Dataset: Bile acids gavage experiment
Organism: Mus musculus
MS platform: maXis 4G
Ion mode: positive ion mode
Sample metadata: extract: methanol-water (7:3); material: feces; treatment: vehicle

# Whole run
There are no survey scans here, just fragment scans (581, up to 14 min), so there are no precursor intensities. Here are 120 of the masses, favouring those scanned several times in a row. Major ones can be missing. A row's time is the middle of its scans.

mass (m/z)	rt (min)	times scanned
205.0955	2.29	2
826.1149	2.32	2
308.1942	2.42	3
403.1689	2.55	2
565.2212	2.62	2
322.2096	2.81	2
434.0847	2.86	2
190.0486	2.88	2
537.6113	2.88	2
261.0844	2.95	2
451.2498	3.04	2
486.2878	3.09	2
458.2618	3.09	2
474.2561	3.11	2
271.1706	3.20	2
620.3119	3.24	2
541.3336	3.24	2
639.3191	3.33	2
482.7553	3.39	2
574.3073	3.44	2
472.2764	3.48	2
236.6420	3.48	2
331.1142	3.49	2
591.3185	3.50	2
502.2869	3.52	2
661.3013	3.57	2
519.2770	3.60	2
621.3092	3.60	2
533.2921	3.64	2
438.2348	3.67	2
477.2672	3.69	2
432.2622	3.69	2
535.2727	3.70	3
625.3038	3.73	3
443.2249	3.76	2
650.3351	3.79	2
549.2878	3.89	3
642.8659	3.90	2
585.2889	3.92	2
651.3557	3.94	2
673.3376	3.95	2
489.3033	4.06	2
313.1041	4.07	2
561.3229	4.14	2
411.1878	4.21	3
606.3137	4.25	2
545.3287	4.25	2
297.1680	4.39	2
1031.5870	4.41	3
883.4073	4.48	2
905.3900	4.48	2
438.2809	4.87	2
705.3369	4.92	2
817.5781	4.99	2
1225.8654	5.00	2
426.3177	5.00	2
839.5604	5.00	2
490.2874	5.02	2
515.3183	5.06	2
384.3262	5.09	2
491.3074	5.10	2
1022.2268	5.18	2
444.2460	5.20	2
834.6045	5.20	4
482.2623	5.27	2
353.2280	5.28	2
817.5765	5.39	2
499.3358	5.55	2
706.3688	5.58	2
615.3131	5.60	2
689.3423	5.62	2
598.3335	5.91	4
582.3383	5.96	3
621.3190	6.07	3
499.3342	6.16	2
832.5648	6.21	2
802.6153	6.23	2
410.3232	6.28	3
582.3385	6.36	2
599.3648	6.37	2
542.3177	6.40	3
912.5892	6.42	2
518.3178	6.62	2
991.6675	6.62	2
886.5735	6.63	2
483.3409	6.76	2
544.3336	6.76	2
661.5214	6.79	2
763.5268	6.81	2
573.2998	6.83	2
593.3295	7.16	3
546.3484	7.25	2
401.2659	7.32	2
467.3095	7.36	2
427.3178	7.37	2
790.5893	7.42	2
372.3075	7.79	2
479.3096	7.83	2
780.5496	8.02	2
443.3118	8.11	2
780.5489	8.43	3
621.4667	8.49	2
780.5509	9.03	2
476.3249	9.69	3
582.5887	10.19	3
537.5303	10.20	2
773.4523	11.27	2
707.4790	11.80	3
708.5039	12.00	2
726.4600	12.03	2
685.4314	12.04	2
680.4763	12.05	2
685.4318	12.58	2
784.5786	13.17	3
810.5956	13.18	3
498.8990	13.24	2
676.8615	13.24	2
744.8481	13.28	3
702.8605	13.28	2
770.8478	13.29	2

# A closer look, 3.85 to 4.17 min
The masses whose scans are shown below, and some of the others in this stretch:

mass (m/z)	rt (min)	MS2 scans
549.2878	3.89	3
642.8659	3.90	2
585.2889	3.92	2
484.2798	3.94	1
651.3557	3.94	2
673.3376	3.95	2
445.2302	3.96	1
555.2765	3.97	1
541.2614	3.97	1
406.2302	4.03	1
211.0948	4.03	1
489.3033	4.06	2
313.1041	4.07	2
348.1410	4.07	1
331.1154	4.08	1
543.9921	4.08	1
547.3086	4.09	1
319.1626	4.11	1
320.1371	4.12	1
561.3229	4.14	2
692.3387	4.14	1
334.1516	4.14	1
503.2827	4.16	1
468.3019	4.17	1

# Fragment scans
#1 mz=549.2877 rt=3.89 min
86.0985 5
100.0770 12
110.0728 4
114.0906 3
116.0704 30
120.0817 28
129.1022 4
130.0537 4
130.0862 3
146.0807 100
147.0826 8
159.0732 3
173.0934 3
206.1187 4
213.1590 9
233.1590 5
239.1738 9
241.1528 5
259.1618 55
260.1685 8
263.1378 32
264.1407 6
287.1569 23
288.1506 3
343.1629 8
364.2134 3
Best ion formula, uncertain: C27H41N4O8+.
Assigned peaks:
- 100.0770: C5H10NO+
- 116.0704: C5H10NO2+
- 120.0817: C8H10N+
- 129.1022: C6H13N2O+
- 146.0807: C6H12NO3+
- 206.1187: C12H16NO2+
- 213.1590: C11H21N2O2+
- 241.1528: C7H21N4O5+
- 263.1378: C14H19N2O3+

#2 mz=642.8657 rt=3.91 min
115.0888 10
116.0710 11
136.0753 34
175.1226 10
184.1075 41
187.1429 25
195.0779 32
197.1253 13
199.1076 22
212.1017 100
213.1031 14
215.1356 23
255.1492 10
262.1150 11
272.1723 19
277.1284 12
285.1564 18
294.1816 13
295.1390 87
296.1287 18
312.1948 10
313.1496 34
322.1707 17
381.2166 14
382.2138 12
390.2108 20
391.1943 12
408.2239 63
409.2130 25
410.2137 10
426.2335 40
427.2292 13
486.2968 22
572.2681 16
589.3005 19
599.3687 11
Fragments with one fitting formula: 116.0710 C5H10NO2+.

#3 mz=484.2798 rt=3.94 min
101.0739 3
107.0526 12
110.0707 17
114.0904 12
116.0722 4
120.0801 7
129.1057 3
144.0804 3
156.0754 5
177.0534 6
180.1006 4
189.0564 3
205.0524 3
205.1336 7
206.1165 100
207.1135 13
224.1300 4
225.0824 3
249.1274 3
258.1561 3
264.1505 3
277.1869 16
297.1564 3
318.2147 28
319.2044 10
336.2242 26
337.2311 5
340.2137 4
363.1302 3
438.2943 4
[M+H]+ of C27H37N3O5; best candidate, uncertain: CC(=O)NCCCCN(CCCNC(=O)CCc1ccc(O)cc1)C(=O)CCc1ccc(O)cc1. This scan alone may not settle the call.
Ranked candidates for C27H37N3O5 [M+H]+:
- CC(=O)NCCCCN(CCCNC(=O)CCc1ccc(O)cc1)C(=O)CCc1ccc(O)cc1: 56%
- other: 44%
Assigned peaks:
- 110.0707: C5H8N3+
- 114.0904: C6H12NO+
- 120.0801: C8H10N+
- 205.1336: C12H17N2O+
- 206.1165: C12H16NO2+
- 207.1135: C11H15N2O2+
- 340.2137: C18H30NO5+

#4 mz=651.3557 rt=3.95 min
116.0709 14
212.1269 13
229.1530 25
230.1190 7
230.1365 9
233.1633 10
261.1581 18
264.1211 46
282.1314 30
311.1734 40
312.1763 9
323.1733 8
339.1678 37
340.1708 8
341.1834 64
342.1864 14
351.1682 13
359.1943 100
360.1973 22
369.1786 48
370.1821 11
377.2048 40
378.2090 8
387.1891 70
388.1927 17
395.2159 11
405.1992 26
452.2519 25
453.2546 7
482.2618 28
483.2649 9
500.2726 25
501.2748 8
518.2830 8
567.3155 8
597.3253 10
Likely formula C32H50N4O10 ([M+H]+, ion C32H51N4O10+).
Ranked candidates for C32H50N4O10 [M+H]+:
- CC(C)CC(NC(=O)C(Cc1ccccc1)NCC(=O)C(O)C(O)C(O)CO)C(=O)NC(CC(C)C)C(=O)N1CCCC1C(=O)O (in silico): 18%
- other: 82%
Assigned peaks:
- 116.0709: C5H10NO2+
- 230.1190: C14H16NO2+
- 452.2519: C20H38NO10+

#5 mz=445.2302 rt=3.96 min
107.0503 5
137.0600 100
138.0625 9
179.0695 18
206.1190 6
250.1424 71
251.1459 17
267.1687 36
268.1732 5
[M+H]+ of C24H32N2O6; best candidate, uncertain: JBIR-94, COc1cc(CCC(=O)NCCCCNC(=O)CCc2ccc(O)c(OC)c2)ccc1O. Likely class: Phenols.
Ranked candidates for C24H32N2O6 [M+H]+:
- JBIR-94, COc1cc(CCC(=O)NCCCCNC(=O)CCc2ccc(O)c(OC)c2)ccc1O: 65%
- other: 35%
Assigned peaks:
- 107.0503: C7H7O+
- 137.0600: C8H9O2+
- 179.0695: C10H11O3+
- 206.1190: C12H16NO2+
- 250.1424: C14H20NO3+

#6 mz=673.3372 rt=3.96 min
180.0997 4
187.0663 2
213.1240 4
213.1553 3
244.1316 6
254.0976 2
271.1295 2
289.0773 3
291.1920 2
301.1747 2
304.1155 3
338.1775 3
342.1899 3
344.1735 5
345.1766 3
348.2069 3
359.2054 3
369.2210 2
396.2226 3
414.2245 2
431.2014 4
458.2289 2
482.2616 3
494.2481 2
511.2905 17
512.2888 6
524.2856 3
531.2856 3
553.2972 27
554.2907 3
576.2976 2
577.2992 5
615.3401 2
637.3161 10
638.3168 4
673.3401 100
Appears at about the same time as scan 4, and the two masses fit one molecule, C32H50N4O10, as [M+H]+ there and [M+Na]+ here. The ion is then C32H50N4NaO10+.
Assigned peaks:
- 180.0997: C8H15NNaO2+
- 338.1775: C21H24NO3+
- 396.2226: C17H34NO9+
- 482.2616: C25H37N3NaO5+
- 673.3401: C32H50N4NaO10+ precursor

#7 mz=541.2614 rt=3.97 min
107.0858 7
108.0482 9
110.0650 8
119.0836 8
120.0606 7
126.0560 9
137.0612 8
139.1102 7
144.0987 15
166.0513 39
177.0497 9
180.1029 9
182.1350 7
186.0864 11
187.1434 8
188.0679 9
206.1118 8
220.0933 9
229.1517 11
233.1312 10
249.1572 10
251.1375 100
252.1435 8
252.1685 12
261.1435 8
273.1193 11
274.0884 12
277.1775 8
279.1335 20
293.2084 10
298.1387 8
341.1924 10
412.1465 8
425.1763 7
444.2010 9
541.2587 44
Fragments with one fitting formula: 137.0612 C8H9O2+, 126.0560 C6H8NO2+, 107.0858 C8H11+.

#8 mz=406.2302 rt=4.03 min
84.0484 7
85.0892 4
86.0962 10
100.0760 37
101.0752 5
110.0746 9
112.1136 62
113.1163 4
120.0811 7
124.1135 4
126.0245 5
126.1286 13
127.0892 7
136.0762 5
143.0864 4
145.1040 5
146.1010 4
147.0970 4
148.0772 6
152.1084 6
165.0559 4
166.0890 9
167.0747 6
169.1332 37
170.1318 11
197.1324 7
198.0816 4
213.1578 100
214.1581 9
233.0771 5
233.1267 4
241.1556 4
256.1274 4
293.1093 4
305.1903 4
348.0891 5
Best ion formula, uncertain: C21H32N3O5+.
Assigned peaks:
- 86.0962: C5H12N+
- 100.0760: C5H10NO+
- 112.1136: C7H14N+
- 120.0811: C8H10N+
- 124.1135: C8H14N+
- 126.1286: C8H16N+
- 136.0762: C8H10NO+
- 148.0772: C9H10NO+
- 152.1084: C9H14NO+
- 165.0559: C9H9O3+
- 169.1332: C9H17N2O+
- 197.1324: C15H17+
- 214.1581: C15H20N+
- 241.1556: C12H21N2O3+

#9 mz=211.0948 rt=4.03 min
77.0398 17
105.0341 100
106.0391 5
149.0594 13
Likely 2-(2-Hydroxyethoxy)ethyl benzoate, O=C(OCCOCCO)c1ccccc1 (C11H14O4, [M+H]+).
Ranked candidates for C11H14O4 [M+H]+:
- 2-(2-Hydroxyethoxy)ethyl benzoate, O=C(OCCOCCO)c1ccccc1: 71%
- other: 29%
Assigned peaks:
- 77.0398: C6H5+ phenyl
- 105.0341: C7H5O+ benzoyl
- 149.0594: C9H9O2+ (loss of C2H6O2)

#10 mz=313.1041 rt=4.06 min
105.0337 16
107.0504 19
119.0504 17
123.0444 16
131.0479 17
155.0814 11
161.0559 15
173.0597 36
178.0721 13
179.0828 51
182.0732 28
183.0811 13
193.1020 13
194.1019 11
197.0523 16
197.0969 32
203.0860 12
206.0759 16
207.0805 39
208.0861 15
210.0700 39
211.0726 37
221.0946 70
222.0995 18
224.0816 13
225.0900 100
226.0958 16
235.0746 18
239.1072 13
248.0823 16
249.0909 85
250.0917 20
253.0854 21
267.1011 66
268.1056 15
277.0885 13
Likely formula C18H16O5 ([M+H]+, ion C18H17O5+).
Assigned peaks:
- 105.0337: C7H5O+
- 107.0504: C7H7O+
- 119.0504: C8H7O+
- 123.0444: C7H7O2+
- 173.0597: C11H9O2+
- 183.0811: C13H11O+
- 193.1020: C15H13+
- 197.0969: C14H13O+
- 203.0860: C16H11+
- 207.0805: C15H11O+
- 221.0946: C16H13O+ (loss of C2H4O4)
- 225.0900: C15H13O2+ (loss of C3H4O3)
- 235.0746: C16H11O2+ (loss of C2H6O3)
- 239.1072: C16H15O2+ (loss of C2H2O3)
- 249.0909: C17H13O2+ (loss of CH2O2 + H2O)
- 253.0854: C16H13O3+ (loss of C2H4O2)
- 267.1011: C17H15O3+ (loss of CH2O2)
- 277.0885: C18H13O3+ (loss of 2 H2O)

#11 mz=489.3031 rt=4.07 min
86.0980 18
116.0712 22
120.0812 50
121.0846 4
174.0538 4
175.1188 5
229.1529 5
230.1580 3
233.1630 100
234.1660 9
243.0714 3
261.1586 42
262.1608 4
Ion formula C26H41N4O5+; adduct and structure open.
Assigned peaks:
- 116.0712: C5H10NO2+
- 120.0812: C8H10N+
- 175.1188: C6H15N4O2+
- 261.1586: C15H21N2O2+

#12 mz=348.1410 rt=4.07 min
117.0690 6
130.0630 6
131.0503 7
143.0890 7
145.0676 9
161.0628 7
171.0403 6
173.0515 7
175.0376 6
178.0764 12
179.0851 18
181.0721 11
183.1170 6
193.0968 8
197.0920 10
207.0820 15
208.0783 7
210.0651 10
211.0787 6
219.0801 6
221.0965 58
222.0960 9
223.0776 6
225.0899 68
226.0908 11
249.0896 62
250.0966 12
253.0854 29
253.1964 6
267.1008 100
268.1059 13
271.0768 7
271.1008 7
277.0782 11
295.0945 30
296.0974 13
Likely formula C18H18O6 ([M+NH4]+, ion C18H22NO6+).
Assigned peaks:
- 117.0690: C9H9+
- 131.0503: C9H7O+
- 179.0851: C14H11+
- 181.0721: C6H13O6+
- 183.1170: C14H15+
- 207.0820: C15H11O+
- 219.0801: C16H11O+
- 221.0965: C16H13O+
- 222.0960: C8H16NO6+
- 225.0899: C15H13O2+
- 249.0896: C17H13O2+
- 253.0854: C16H13O3+
- 267.1008: C17H15O3+
- 295.0945: C18H15O4+ (loss of 2 H2O + NH3)

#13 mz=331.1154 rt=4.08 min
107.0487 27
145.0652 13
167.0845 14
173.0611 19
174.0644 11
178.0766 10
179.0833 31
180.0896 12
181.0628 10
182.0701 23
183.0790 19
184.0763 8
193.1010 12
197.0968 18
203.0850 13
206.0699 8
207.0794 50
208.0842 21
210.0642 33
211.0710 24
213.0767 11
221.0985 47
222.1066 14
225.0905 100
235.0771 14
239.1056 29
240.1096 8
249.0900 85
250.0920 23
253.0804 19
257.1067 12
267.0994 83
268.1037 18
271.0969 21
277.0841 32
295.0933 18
Appears at about the same time as scan 12, and together they fit one molecule, C18H18O6, as [M+NH4]+ there and [M+H]+ here. So this ion is probably C18H19O6+.
Assigned peaks:
- 107.0487: C7H7O+
- 145.0652: C10H9O+
- 167.0845: C13H11+
- 173.0611: C11H9O2+
- 193.1010: C15H13+
- 197.0968: C14H13O+
- 203.0850: C16H11+
- 207.0794: C15H11O+
- 213.0767: C10H13O5+
- 225.0905: C15H13O2+
- 235.0771: C16H11O2+
- 239.1056: C16H15O2+ (loss of C2H4O4)
- 249.0900: C17H13O2+
- 271.0969: C16H15O4+ (loss of C2H4O2)
- 277.0841: C18H13O3+ (loss of 3 H2O)

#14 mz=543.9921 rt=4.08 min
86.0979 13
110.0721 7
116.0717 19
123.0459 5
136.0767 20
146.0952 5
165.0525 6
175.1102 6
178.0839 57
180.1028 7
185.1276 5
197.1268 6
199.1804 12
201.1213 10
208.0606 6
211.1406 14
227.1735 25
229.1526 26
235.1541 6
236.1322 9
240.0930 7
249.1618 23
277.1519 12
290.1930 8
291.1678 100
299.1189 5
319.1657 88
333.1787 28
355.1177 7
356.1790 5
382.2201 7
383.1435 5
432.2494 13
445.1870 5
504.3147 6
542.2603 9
Fragments with one fitting formula: 136.0767 C8H10NO+, 116.0717 C5H10NO2+. Possible markers: 136.0767 (tyrosine immonium).

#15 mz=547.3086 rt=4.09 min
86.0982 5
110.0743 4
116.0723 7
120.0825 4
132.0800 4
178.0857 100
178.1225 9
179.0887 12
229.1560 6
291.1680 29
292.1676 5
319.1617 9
Likely formula C28H42N4O7 ([M+H]+, ion C28H43N4O7+).
Assigned peaks:
- 178.0857: C10H12NO2+
- 178.1225: C11H16NO+
- 229.1560: C11H21N2O3+
- 291.1680: C11H23N4O5+
- 319.1617: C12H23N4O6+

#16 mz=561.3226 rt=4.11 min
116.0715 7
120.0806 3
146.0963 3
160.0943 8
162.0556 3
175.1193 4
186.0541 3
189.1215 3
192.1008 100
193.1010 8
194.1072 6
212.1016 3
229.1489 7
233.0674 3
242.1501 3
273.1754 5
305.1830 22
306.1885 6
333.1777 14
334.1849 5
Best ion formula, uncertain: C29H45N4O7+.
Assigned peaks:
- 116.0715: C5H10NO2+
- 175.1193: C6H15N4O2+
- 193.1010: C15H13+
- 305.1830: C12H25N4O5+
- 333.1777: C13H25N4O6+
- 334.1849: C15H28NO7+

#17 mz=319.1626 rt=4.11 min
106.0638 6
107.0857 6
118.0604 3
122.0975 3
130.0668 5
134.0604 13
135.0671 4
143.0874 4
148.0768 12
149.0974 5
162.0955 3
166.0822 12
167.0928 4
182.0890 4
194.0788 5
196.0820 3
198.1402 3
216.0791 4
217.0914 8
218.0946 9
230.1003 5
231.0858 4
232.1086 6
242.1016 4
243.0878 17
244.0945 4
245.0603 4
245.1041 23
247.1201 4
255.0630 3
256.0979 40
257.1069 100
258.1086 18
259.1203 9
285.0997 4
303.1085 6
Likely formula C17H22N2O4 ([M+H]+, ion C17H23N2O4+). This scan alone may not settle the call.
Assigned peaks:
- 107.0857: C8H11+
- 134.0604: C8H8NO+
- 148.0768: C9H10NO+
- 149.0974: C10H13O+
- 256.0979: C15H14NO3+

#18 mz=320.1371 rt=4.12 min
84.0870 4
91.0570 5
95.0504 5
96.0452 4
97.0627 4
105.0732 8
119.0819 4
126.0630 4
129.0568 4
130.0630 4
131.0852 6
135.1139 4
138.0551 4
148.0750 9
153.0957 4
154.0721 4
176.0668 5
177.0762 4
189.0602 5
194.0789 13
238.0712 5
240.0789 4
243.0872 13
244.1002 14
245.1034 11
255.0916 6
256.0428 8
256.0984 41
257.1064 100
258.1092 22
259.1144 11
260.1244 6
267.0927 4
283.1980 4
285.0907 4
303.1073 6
Best ion formula, uncertain: C16H19FN3O3+. This scan alone may not settle the call.
Assigned peaks:
- 119.0819: C4H11N2O2+
- 131.0852: C10H11+
- 148.0750: C9H10NO+
- 255.0916: C15H12FN2O+
- 256.0984: C15H14NO3+ (loss of CH5FN2)

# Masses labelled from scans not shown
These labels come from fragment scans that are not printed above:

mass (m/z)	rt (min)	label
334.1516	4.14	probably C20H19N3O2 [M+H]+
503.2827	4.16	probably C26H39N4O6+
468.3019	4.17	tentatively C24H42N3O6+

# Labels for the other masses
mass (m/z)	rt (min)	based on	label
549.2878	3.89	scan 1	tentatively C27H41N4O8+
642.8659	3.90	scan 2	unassigned
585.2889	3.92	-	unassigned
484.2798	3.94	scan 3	tentatively CC(=O)NCCCCN(CCCNC(=O)CCc1ccc(O)cc1)C(=O)CCc1ccc(O)cc1, C27H37N3O5 [M+H]+
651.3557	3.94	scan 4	probably C32H50N4O10 [M+H]+
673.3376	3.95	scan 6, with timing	probably [M+Na]+ of the molecule that gives 651.3557 (C32H50N4O10)
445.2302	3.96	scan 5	tentatively JBIR-94, C24H32N2O6 [M+H]+
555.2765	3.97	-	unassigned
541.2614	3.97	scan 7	unassigned
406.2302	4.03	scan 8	tentatively C21H32N3O5+
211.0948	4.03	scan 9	likely 2-(2-Hydroxyethoxy)ethyl benzoate, C11H14O4 [M+H]+, usually a lab contaminant
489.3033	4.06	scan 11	C26H41N4O5+
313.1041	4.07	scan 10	probably C18H16O5 [M+H]+
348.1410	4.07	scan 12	probably C18H18O6 [M+NH4]+
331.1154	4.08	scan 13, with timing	probably [M+H]+ of the molecule that gives 348.1410 (C18H18O6)
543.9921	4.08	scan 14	unassigned
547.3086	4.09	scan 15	probably C28H42N4O7 [M+H]+
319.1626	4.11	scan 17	probably C17H22N2O4 [M+H]+
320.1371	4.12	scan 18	tentatively C16H19FN3O3+
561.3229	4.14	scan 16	tentatively C29H45N4O7+
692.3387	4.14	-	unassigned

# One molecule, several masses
- At 3.94 min, 2 masses probably come from one molecule, C32H50N4O10: 651.3557 [M+H]+ and 673.3376 [M+Na]+.
- At 4.07 min, 2 masses probably come from one molecule, C18H18O6: 348.1410 [M+NH4]+ and 331.1154 [M+H]+.